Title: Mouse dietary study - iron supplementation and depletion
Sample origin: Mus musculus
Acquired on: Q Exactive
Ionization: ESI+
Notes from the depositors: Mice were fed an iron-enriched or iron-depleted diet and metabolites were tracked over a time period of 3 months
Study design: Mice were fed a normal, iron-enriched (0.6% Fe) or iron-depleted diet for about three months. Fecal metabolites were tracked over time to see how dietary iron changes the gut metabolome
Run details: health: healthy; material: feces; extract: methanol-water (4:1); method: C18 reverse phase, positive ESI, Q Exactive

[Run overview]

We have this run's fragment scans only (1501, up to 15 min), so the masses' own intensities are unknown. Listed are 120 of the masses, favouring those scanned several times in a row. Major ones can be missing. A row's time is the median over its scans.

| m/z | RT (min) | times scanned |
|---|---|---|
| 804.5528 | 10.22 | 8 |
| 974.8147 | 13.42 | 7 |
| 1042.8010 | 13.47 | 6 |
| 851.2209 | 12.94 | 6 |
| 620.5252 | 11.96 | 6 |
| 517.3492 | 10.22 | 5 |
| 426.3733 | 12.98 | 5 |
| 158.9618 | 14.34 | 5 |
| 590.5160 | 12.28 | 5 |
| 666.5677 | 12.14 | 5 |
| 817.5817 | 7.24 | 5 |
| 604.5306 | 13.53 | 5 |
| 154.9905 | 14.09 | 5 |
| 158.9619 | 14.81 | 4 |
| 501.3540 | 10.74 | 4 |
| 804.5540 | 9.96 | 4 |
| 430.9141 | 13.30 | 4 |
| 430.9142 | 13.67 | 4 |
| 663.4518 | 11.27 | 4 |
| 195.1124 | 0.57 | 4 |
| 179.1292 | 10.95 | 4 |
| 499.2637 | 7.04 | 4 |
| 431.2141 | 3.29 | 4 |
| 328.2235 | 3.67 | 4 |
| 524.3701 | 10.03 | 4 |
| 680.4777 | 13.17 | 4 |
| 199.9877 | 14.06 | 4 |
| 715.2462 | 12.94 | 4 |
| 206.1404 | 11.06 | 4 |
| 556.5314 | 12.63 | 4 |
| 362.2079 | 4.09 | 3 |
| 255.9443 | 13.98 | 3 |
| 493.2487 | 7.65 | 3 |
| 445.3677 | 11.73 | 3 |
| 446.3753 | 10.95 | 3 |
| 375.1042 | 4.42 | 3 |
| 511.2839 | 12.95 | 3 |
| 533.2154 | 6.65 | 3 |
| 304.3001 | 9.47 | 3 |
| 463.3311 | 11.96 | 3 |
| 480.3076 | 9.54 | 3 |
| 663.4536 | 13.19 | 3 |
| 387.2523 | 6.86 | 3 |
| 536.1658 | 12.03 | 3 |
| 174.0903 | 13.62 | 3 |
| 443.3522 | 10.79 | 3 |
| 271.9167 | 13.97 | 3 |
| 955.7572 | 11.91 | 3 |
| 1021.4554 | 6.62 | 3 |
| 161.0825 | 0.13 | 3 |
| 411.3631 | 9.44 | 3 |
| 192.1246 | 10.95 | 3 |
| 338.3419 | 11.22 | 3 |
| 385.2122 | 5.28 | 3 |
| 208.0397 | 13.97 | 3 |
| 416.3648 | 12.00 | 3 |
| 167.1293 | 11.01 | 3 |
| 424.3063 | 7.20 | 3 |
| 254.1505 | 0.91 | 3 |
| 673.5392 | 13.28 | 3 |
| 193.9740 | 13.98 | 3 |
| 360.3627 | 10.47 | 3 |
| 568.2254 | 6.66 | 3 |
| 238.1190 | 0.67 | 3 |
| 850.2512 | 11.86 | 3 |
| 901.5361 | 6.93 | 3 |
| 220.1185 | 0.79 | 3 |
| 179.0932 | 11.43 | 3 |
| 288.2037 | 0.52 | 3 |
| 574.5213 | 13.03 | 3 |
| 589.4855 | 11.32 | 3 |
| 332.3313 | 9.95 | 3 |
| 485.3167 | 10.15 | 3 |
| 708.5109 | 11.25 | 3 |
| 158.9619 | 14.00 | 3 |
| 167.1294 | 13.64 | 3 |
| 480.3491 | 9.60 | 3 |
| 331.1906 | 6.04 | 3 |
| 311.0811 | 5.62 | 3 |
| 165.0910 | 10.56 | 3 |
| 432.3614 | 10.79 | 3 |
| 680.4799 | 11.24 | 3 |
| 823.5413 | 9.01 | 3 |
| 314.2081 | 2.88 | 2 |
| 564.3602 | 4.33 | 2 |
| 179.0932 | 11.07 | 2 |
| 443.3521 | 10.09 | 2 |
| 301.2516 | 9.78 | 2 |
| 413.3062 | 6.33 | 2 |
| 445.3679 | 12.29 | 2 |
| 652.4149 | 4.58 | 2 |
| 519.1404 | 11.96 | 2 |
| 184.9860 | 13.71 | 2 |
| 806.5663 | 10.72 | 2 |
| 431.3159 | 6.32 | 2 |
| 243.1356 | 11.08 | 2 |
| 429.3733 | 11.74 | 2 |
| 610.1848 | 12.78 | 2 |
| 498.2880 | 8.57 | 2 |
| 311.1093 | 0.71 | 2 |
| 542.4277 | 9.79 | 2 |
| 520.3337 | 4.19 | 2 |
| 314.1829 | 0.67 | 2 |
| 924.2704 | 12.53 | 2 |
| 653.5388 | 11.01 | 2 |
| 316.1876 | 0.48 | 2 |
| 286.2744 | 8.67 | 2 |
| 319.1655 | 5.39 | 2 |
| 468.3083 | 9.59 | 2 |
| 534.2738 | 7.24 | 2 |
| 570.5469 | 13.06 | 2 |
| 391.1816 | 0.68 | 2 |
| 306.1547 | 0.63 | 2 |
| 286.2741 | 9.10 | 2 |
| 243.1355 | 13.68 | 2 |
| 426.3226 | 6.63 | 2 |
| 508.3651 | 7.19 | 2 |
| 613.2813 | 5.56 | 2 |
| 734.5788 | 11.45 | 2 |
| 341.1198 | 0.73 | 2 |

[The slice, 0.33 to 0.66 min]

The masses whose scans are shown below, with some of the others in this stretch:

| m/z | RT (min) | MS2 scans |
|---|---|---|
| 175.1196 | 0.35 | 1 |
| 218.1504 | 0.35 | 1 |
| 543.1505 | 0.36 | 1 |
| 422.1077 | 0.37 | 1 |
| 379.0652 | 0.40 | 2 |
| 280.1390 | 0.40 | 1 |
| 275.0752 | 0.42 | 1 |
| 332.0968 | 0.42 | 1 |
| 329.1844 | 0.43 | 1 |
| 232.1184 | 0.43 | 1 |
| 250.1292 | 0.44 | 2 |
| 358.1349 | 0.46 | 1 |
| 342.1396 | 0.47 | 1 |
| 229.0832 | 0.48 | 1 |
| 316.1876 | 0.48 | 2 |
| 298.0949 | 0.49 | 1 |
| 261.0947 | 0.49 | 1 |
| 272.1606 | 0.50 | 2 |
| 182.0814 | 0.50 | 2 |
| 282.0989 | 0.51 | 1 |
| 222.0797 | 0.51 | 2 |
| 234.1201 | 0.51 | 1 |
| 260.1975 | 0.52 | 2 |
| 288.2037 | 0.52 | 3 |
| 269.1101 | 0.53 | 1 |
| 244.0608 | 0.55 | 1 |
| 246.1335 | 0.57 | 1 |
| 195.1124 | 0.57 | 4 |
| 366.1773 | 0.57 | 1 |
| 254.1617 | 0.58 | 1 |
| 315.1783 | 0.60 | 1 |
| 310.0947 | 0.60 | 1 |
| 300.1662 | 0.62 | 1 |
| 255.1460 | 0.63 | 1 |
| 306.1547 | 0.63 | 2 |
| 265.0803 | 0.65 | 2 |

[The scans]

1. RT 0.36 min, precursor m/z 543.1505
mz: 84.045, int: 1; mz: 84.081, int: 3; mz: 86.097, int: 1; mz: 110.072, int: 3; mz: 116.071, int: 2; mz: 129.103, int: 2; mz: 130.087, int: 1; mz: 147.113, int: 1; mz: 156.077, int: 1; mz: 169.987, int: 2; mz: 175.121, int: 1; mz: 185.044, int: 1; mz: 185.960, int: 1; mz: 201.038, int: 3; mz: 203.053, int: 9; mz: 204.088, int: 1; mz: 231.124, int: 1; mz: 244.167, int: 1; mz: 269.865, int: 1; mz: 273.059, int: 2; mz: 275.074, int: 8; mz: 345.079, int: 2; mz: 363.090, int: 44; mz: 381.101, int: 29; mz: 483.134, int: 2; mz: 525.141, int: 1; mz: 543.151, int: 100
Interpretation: By mass alone: 116.071 C5H10NO2+, 84.081 C5H10N+. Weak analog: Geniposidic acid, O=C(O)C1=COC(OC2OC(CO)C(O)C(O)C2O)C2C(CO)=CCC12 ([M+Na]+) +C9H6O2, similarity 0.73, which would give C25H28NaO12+.

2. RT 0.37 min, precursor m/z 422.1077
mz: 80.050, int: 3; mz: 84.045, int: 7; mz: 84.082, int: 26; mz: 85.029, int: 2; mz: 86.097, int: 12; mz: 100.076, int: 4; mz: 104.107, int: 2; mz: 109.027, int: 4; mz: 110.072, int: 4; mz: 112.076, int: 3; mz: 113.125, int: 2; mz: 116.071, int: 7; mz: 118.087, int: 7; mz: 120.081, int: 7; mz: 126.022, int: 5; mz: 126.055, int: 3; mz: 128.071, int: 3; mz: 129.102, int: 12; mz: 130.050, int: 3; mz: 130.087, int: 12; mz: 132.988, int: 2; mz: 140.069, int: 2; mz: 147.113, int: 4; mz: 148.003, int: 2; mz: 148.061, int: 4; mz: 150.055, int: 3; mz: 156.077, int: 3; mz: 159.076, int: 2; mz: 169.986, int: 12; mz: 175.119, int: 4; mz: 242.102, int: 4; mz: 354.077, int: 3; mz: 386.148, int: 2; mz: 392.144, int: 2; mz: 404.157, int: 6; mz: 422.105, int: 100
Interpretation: By mass alone: 159.076 C6H11N2O3+, 156.077 C6H10N3O2+, 147.113 C6H15N2O2+, 130.087 C6H12NO2+, 130.050 C5H8NO3+, 128.071 C6H10NO2+, 126.055 C6H8NO2+, 120.081 C8H10N+, 118.087 C5H12NO2+, 116.071 C5H10NO2+, 112.076 C6H10NO+, 110.072 C5H8N3+, 104.107 C5H14NO+, 100.076 C5H10NO+, 86.097 C5H12N+, 85.029 C4H5O2+, 84.082 C5H10N+, 84.045 C4H6NO+, 80.050 C5H6N+. Tentative formulas, best first: C13H21N5O9P+, score 0.28.

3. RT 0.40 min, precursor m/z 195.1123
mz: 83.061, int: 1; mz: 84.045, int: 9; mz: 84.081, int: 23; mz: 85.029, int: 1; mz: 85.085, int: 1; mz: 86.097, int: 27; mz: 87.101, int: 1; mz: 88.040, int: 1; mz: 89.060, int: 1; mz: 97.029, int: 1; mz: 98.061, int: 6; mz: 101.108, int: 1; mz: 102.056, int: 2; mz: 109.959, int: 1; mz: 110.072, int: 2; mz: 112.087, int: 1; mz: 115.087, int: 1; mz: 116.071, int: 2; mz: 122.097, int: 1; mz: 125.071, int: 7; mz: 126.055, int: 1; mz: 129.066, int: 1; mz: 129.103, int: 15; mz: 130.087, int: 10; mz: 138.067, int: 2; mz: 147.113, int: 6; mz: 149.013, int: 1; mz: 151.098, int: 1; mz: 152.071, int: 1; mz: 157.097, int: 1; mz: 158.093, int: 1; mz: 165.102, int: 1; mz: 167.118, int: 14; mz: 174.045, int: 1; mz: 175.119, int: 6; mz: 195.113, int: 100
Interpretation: Best ion formula, uncertain: C10H15N2O2+. This scan alone may not settle the call. (p = 0.85).
Peak assignments:
  84.045: C4H6NO+ loss of C6H9NO
  84.081: C5H10N+ loss of C5H5NO2
  86.097: C5H12N+ loss of C5H3NO2
  98.061: C5H8NO+ loss of C5H7NO
  102.056: C4H8NO2+ loss of C6H7N
  116.071: C5H10NO2+ loss of C5H5N
  125.071: C6H9N2O+ loss of C4H6O
  129.066: C5H9N2O2+ loss of C5H6
  129.103: C6H13N2O+ loss of C4H2O
  130.087: C6H12NO2+ loss of C4H3N
  167.118: C9H15N2O+ loss of CO
  195.113: C10H15N2O2+ (precursor)

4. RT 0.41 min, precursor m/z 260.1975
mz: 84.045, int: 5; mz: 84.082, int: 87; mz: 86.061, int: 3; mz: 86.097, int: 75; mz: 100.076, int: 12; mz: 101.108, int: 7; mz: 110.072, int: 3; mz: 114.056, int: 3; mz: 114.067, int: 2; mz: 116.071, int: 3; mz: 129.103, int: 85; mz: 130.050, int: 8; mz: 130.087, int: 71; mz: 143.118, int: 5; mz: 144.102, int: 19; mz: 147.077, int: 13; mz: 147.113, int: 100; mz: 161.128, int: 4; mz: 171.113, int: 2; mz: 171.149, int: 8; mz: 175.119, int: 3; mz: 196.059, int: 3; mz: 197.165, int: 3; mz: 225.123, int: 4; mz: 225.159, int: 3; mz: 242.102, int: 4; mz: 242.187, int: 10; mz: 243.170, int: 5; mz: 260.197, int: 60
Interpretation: Likely formula C12H25N3O3 ([M+H]+, ion C12H26N3O3+). (p = 0.98). Class: Carboxylic acids and derivatives.
Possible structures for C12H25N3O3 [M+H]+ (probability):
  isoleucyl-lysine, CCC(C)C(N)C(=O)NC(CCCCN)C(=O)O (0.20)
  leucyllysine, CC(C)CC(N)C(=O)NC(CCCCN)C(=O)O (0.12)
  something else (0.68)
Peak assignments:
  84.045: C4H6NO+ loss of C8H20N2O2
  84.082: C5H10N+ loss of C7H16N2O3
  86.097: C5H12N+ loss of C7H14N2O3
  100.076: C5H10NO+ loss of C7H16N2O2
  101.108: C5H13N2+ loss of C7H13NO3
  129.103: C6H13N2O+ loss of C6H13NO2
  130.050: C5H8NO3+ loss of C7H18N2
  130.087: C6H12NO2+ loss of C6H14N2O
  143.118: C7H15N2O+ loss of C5H11NO2
  144.102: C7H14NO2+ loss of C5H12N2O
  147.077: C5H11N2O3+ loss of C7H15N
  147.113: C6H15N2O2+ loss of C6H11NO
  171.149: C9H19N2O+ loss of C3H7NO2
  242.187: C12H24N3O2+ loss of H2O
  243.170: C12H23N2O3+ loss of NH3
  260.197: C12H26N3O3+ (precursor)

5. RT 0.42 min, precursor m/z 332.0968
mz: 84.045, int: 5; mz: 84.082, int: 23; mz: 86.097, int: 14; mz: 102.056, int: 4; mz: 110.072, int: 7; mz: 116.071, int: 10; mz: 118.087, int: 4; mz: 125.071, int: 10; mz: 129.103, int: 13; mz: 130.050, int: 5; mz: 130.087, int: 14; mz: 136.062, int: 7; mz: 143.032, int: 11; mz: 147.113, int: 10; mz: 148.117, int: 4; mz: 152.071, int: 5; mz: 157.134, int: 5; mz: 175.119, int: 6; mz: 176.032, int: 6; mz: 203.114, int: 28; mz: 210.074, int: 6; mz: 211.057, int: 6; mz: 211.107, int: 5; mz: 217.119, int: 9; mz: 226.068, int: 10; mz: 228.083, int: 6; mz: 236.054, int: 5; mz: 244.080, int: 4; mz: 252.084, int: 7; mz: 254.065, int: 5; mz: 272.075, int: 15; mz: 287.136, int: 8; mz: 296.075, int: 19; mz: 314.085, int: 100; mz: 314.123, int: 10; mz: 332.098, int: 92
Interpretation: Likely formula C11H19NO9 ([M+Na]+, ion C11H19NNaO9+). (p = 0.95).
Possible structures for C11H19NO9 [M+Na]+ (probability):
  N-acetylneuraminate, CC(=O)NC1C(O)CC(O)(C(=O)O)OC1C(O)C(O)CO (0.28)
  CC(=O)NC(O)(CC(=O)C(=O)O)CC(O)C(O)C(O)CO (0.08)
  CC(=O)N(O)C1C(O)CC(O)(C(=O)O)OC1CC(O)CO (0.07)
  CC(=O)NC1CC(O)(C(=O)O)OC(C(O)C(O)CO)C1O (0.07)
  something else (0.50)
Peak assignments:
  84.045: C4H6NO+
  84.082: C5H10N+
  86.097: C5H12N+
  102.056: C4H8NO2+
  116.071: C5H10NO2+
  118.087: C5H12NO2+
  130.050: C5H8NO3+
  130.087: C6H12NO2+
  143.032: C4H8NaO4+ loss of C7H11NO5
  152.071: C8H10NO2+
  210.074: C8H13NNaO4+ loss of C3H6O5
  226.068: C8H13NNaO5+ loss of C3H6O4
  244.080: C8H15NNaO6+ loss of C3H4O3
  252.084: C10H15NNaO5+ loss of CH4O4
  254.065: C9H13NNaO6+ loss of C2H6O3
  272.075: C9H15NNaO7+ loss of C2H4O2
  314.085: C11H17NNaO8+ loss of H2O
  332.098: C11H19NNaO9+ (precursor)

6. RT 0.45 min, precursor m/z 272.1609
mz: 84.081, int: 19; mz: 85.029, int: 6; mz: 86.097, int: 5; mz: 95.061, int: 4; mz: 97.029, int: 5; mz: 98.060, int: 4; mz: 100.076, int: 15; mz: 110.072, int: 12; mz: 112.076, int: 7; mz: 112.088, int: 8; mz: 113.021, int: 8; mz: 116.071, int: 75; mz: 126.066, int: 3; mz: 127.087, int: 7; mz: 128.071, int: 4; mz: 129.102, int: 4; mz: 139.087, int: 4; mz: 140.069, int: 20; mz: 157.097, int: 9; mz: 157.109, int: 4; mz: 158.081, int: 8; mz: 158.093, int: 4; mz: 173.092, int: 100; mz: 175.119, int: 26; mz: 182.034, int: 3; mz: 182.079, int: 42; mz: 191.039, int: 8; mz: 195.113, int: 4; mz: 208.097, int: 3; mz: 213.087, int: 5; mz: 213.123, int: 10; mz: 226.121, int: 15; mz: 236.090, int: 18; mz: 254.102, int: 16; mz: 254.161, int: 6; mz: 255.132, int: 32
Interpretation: By mass alone: 173.092 C7H13N2O3+, 127.087 C6H11N2O+, 116.071 C5H10NO2+, 112.076 C6H10NO+, 110.072 C5H8N3+, 100.076 C5H10NO+, 97.029 C5H5O2+, 86.097 C5H12N+, 85.029 C4H5O2+, 84.081 C5H10N+.

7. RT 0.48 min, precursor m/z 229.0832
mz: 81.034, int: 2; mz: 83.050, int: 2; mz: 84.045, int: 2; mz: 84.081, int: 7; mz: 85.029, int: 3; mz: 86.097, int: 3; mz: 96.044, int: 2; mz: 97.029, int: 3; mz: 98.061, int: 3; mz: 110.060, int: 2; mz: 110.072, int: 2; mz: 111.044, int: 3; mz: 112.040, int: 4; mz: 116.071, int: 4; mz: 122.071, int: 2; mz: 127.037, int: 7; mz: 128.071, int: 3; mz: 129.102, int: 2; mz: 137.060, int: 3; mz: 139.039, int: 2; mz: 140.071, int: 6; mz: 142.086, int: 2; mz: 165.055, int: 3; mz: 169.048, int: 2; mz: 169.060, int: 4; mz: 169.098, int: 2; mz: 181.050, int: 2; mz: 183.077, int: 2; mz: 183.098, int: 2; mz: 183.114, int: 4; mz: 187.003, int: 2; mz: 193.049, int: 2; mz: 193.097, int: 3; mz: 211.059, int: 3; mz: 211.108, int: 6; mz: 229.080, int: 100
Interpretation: Losses from the precursor: CH2O2 to 183.077. By mass alone: 140.071 C7H10NO2+, 128.071 C6H10NO2+, 122.071 C6H8N3+, 116.071 C5H10NO2+, 112.040 C5H6NO2+, 111.044 C6H7O2+, 110.060 C6H8NO+, 98.061 C5H8NO+, 97.029 C5H5O2+, 86.097 C5H12N+, 85.029 C4H5O2+, 84.081 C5H10N+, 84.045 C4H6NO+, 83.050 C5H7O+, 81.034 C5H5O+.

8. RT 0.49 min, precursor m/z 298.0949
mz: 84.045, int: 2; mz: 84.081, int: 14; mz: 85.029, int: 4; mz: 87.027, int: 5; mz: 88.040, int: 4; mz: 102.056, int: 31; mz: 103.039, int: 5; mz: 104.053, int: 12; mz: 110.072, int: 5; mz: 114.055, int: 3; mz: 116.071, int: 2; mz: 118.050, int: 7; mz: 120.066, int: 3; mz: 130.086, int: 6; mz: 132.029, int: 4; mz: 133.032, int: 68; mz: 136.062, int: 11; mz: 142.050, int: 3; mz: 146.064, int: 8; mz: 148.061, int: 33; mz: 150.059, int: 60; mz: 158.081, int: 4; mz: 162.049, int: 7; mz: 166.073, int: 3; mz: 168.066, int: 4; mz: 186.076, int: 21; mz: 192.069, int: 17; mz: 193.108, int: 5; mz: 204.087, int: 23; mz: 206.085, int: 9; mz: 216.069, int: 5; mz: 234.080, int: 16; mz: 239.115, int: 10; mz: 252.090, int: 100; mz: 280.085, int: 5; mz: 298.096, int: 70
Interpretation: Best ion formula, uncertain: C10H20NO7S+. (p = 0.67).
Possible structures for C10H19NO7S [M+H]+ (probability):
  CSCCC(NC(=O)C(O)C(O)C(O)CO)C(=O)O (in silico) (0.17)
  something else (0.83)
Peak assignments:
  84.081: C5H10N+
  87.027: C4H7S+
  88.040: C3H6NO2+
  102.056: C4H8NO2+ loss of C6H12O5S
  103.039: C4H7O3+ loss of C6H13NO4S
  104.053: C4H10NS+ loss of C6H10O7
  118.050: C4H8NO3+ loss of C6H12O4S
  130.086: C6H12NO2+ loss of C4H8O5S
  133.032: C5H9O2S+ loss of C5H11NO5
  146.064: C6H12NOS+ loss of C4H8O6
  148.061: C5H10NO4+ loss of C5H10O3S
  150.059: C5H12NO2S+ loss of C5H8O5
  158.081: C7H12NO3+ loss of C3H8O4S
  186.076: C8H12NO4+
  192.069: C7H14NO3S+ loss of C3H6O4
  193.108: C8H17O5+ loss of C2H3NO2S
  204.087: C8H14NO5+ loss of C2H6O2S
  206.085: C8H16NO3S+ loss of C2H4O4
  216.069: C9H14NO3S+
  234.080: C9H16NO4S+ loss of CH2O2 + H2O
  252.090: C9H18NO5S+ loss of CH2O2
  280.085: C10H18NO6S+ loss of H2O
  298.096: C10H20NO7S+ (precursor)

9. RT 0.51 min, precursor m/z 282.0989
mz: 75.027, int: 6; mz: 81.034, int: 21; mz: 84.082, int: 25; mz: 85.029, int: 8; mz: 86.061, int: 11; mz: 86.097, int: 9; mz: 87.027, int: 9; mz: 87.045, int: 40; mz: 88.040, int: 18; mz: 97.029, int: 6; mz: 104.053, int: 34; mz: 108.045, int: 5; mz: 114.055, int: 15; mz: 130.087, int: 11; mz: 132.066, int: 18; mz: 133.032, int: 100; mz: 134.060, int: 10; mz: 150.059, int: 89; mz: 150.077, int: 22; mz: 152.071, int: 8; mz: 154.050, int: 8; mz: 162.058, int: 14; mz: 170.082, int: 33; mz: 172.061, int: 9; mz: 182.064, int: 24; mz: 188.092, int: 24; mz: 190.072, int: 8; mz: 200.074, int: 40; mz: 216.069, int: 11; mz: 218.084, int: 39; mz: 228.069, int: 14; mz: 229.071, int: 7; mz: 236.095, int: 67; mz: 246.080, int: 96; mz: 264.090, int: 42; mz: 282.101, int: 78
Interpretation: Best ion formula, uncertain: C10H20NO6S+. (p = 0.73).
Peak assignments:
  75.027: C3H7S+
  81.034: C5H5O+
  84.082: C5H10N+ loss of C5H10O6S
  85.029: C4H5O2+ loss of C6H15NO4S
  86.061: C4H8NO+ loss of C6H12O5S
  86.097: C5H12N+ loss of C5H8O6S
  87.027: C4H7S+ loss of C6H13NO6
  87.045: C4H7O2+ loss of C6H13NO4S
  88.040: C3H6NO2+ loss of C7H14O4S
  97.029: C5H5O2+
  104.053: C4H10NS+ loss of C6H10O6
  108.045: C6H6NO+
  114.055: C5H8NO2+ loss of C5H12O4S
  130.087: C6H12NO2+ loss of C4H8O4S
  132.066: C5H10NO3+ loss of C5H10O3S
  133.032: C5H9O2S+ loss of C5H11NO4
  134.060: C8H8NO+
  150.059: C5H12NO2S+ loss of C5H8O4
  150.077: C5H12NO4+ loss of C5H8O2S
  152.071: C8H10NO2+
  154.050: C7H8NO3+
  162.058: C6H12NO2S+ loss of C4H8O4
  170.082: C8H12NO3+
  172.061: C7H10NO4+
  182.064: C9H12NOS+
  188.092: C8H14NO4+ loss of C2H6O2S
  190.072: C7H12NO5+ loss of C3H8OS
  200.074: C9H14NO2S+
  216.069: C9H14NO3S+
  218.084: C9H16NO3S+ loss of CH2O2 + H2O
  228.069: C10H14NO3S+ loss of 3 H2O
  236.095: C9H18NO4S+ loss of CH2O2
  246.080: C10H16NO4S+ loss of 2 H2O
  264.090: C10H18NO5S+ loss of H2O
  282.101: C10H20NO6S+ (precursor)

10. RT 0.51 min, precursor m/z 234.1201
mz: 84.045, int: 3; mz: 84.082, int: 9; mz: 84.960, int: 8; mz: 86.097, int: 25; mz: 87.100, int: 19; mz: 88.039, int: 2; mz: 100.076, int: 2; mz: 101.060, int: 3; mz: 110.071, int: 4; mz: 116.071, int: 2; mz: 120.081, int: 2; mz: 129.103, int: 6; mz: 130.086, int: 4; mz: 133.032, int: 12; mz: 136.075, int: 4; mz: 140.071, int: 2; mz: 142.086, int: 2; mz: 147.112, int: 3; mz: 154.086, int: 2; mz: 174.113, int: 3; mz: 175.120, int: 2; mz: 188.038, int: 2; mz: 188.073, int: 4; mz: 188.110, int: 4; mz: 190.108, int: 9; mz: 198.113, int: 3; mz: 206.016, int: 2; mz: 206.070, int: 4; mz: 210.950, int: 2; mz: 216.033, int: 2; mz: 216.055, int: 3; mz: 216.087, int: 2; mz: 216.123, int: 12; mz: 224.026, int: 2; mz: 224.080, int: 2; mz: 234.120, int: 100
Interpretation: By mass alone: 174.113 C8H16NO3+, 140.071 C7H10NO2+, 130.086 C6H12NO2+, 129.103 C6H13N2O+, 120.081 C8H10N+, 116.071 C5H10NO2+, 110.071 C5H8N3+, 101.060 C5H9O2+, 100.076 C5H10NO+, 88.039 C3H6NO2+, 86.097 C5H12N+, 84.082 C5H10N+, 84.045 C4H6NO+.

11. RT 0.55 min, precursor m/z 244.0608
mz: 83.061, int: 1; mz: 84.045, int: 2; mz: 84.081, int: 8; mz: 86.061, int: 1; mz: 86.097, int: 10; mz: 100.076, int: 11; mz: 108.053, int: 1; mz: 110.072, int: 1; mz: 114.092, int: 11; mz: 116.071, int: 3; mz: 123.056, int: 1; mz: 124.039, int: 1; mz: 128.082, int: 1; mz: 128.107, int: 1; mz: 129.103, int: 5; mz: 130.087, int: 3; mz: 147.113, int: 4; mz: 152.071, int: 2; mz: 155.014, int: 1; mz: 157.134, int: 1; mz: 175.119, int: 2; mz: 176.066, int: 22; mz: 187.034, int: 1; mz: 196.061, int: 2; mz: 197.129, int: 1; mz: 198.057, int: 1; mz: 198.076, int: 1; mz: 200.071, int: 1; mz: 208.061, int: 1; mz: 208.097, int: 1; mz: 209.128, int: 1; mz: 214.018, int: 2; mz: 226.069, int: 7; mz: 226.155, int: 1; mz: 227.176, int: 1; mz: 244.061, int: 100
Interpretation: Likely formula C8H15NO4S ([M+Na]+, ion C8H15NNaO4S+). Another ion of the same compound would help confirm this. (p = 0.92).
Peak assignments:
  84.045: C4H6NO+ loss of C4H9NaO3S
  84.081: C5H10N+ loss of C3H5NaO4S
  86.097: C5H12N+ loss of C3H3NaO4S
  100.076: C5H10NO+ loss of C3H5NaO3S
  114.092: C6H12NO+ loss of C2H3NaO3S
  116.071: C5H10NO2+ loss of C3H5NaO2S
  124.039: C6H6NO2+
  128.107: C7H14NO+ loss of CHNaO3S
  130.087: C6H12NO2+ loss of C2H3NaO2S
  152.071: C8H10NO2+
  155.014: C5H8NaO2S+ loss of C3H7NO2
  198.057: C7H13NNaO2S+ loss of CH2O2
  244.061: C8H15NNaO4S+ (precursor)

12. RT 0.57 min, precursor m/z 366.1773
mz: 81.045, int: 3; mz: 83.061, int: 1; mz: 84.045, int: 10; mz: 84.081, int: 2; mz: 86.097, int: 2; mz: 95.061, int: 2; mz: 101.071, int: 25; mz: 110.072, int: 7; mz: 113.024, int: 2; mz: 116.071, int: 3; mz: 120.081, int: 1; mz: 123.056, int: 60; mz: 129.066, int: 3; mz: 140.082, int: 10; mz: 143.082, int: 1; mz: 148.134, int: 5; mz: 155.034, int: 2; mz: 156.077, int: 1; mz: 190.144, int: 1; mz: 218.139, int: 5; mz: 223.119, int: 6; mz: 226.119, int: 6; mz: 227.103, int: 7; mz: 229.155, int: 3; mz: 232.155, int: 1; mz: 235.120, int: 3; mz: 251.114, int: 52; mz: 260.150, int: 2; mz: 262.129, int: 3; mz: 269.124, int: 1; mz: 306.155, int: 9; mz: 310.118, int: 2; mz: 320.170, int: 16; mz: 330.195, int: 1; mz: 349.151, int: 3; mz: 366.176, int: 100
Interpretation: Tentative formulas, best first: C16H24N5O5+, score 0.53. The first would be C16H23N5O5 as [M+H]+. Assuming C16H24N5O5+: fragment formulas: 349.151 C16H21N4O5+, 251.114 C11H15N4O3+, 235.120 C11H15N4O2+, 229.155 C11H21N2O3+, 227.103 C10H15N2O4+, 226.119 C10H16N3O3+, 223.119 C10H15N4O2+, 218.139 C10H20NO4+, 148.134 C7H18NO2+, 140.082 C6H10N3O+, 129.066 C5H9N2O2+, 123.056 C6H7N2O+, 116.071 C5H10NO2+, 110.072 C5H8N3+, 101.071 C4H9N2O+, 86.097 C5H12N+, 84.045 C4H6NO+, 81.045 C4H5N2+.

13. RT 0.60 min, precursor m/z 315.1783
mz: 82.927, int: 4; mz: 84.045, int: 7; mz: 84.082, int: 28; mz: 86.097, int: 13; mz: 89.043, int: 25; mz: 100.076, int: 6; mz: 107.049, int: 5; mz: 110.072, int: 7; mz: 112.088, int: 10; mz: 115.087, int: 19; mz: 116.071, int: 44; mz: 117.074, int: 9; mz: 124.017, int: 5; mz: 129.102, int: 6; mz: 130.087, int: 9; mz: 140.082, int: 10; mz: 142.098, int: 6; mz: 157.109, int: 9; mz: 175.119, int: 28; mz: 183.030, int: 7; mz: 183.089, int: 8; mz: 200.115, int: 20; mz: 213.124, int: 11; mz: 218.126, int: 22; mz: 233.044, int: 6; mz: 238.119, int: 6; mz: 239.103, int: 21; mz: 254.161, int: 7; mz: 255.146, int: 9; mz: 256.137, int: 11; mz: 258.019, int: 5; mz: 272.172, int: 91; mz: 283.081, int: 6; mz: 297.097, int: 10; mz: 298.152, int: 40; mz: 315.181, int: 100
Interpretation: Losses from the precursor: NH3 to 298.152, HNCO to 272.172. Tentative formulas, best first: C12H23N6O4+, score 0.55. The first would be C12H22N6O4 as [M+H]+. Assuming C12H23N6O4+: peaks explained: 298.152 C12H20N5O4+, 272.172 C11H22N5O3+, 255.146 C11H19N4O3+, 254.161 C11H20N5O2+, 238.119 C11H16N3O3+, 218.126 C7H16N5O3+, 213.124 C10H17N2O3+, 200.115 C7H14N5O2+, 183.089 C7H11N4O2+, 175.119 C6H15N4O2+, 157.109 C6H13N4O+, 142.098 C6H12N3O+, 140.082 C6H10N3O+, 130.087 C6H12NO2+, 129.102 C6H13N2O+, 116.071 C5H10NO2+, 115.087 C5H11N2O+, 112.088 C5H10N3+, 110.072 C5H8N3+, 107.049 C7H7O+, 100.076 C5H10NO+, 86.097 C5H12N+, 84.082 C5H10N+, 84.045 C4H6NO+.

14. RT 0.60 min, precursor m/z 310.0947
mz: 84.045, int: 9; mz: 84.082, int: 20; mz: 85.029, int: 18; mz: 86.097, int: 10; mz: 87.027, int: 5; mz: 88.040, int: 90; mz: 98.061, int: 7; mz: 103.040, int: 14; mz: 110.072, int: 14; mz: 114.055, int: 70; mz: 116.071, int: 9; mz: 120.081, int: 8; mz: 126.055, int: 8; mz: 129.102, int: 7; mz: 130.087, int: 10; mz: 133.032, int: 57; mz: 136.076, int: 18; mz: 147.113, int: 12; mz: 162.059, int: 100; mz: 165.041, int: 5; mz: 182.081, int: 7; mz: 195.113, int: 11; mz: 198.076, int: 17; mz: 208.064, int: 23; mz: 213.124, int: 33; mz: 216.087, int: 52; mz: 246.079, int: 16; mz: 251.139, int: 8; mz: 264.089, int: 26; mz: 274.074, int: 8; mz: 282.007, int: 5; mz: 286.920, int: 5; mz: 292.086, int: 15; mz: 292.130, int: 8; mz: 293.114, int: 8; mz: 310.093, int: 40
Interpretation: Losses from the precursor: H2O to 292.086, CH2O2 to 264.089, CH2O2 + H2O to 246.079. By mass alone: 136.076 C8H10NO+, 130.087 C6H12NO2+, 126.055 C6H8NO2+, 120.081 C8H10N+, 116.071 C5H10NO2+, 114.055 C5H8NO2+, 103.040 C4H7O3+, 98.061 C5H8NO+, 88.040 C3H6NO2+, 86.097 C5H12N+, 85.029 C4H5O2+, 84.082 C5H10N+, 84.045 C4H6NO+. Tentative formulas, best first: C11H20NO7S+, score 0.15.

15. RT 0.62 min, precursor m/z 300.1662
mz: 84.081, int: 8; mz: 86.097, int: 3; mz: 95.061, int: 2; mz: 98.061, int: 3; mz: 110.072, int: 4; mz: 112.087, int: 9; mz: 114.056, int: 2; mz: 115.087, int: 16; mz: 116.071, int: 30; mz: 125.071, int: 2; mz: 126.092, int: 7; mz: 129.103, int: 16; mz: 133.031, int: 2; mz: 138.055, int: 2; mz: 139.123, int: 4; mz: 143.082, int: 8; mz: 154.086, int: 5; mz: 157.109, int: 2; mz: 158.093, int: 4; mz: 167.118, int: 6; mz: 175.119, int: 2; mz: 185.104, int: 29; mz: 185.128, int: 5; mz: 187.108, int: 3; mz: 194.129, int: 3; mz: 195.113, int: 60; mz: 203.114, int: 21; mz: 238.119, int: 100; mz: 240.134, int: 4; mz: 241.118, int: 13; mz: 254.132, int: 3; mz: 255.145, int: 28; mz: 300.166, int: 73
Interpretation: Losses from the precursor: CH3NO to 255.145. By mass alone: 143.082 C6H11N2O2+, 129.103 C6H13N2O+, 115.087 C5H11N2O+, 112.087 C5H10N3+, 84.081 C5H10N+. Tentative formulas, best first: C12H22N5O4+, score 0.11.

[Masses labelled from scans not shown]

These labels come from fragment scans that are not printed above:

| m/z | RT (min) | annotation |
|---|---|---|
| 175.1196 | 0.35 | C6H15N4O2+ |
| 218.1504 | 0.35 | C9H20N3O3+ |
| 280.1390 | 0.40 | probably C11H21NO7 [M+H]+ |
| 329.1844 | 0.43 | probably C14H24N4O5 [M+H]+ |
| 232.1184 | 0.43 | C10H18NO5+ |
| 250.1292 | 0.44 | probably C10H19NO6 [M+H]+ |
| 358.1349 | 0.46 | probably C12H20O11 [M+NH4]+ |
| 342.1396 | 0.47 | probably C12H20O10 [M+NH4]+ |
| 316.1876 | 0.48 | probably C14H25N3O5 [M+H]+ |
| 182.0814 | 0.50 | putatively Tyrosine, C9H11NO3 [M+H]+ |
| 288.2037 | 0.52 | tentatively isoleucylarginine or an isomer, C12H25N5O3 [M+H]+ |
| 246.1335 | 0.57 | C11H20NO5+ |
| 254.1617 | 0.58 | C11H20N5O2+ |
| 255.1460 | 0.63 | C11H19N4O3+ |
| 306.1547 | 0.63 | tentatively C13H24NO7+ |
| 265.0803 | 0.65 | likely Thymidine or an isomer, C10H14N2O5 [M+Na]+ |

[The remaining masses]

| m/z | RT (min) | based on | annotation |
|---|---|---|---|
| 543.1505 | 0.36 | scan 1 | unassigned |
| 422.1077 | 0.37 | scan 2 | unassigned |
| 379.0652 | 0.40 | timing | probably [M+K]+ of the molecule that gives 358.1349 (C12H20O11) |
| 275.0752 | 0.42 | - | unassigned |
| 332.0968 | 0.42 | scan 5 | probably C11H19NO9 [M+Na]+ |
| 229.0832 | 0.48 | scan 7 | unassigned |
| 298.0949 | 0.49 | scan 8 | tentatively C10H20NO7S+ |
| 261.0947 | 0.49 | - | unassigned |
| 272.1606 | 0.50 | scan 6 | unassigned |
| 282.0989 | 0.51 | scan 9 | tentatively C10H20NO6S+ |
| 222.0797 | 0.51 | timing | probably [M+H]+ of the molecule that gives 244.0608 (C8H15NO4S) |
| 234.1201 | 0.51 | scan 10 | unassigned |
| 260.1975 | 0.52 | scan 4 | probably C12H25N3O3 [M+H]+ |
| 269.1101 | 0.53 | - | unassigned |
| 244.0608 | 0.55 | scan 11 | probably C8H15NO4S [M+Na]+ |
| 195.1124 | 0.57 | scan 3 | tentatively C10H15N2O2+ |
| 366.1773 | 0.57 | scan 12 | unassigned |
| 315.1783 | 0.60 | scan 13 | unassigned |
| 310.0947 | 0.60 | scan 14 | unassigned |
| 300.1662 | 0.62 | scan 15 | unassigned |

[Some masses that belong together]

- At 0.46 min, 2 masses probably come from one molecule, C12H20O11: 358.1349 [M+NH4]+ and 379.0652 [M+K]+.
- At 0.55 min, 2 masses probably come from one molecule, C8H15NO4S: 244.0608 [M+Na]+ and 222.0797 [M+H]+.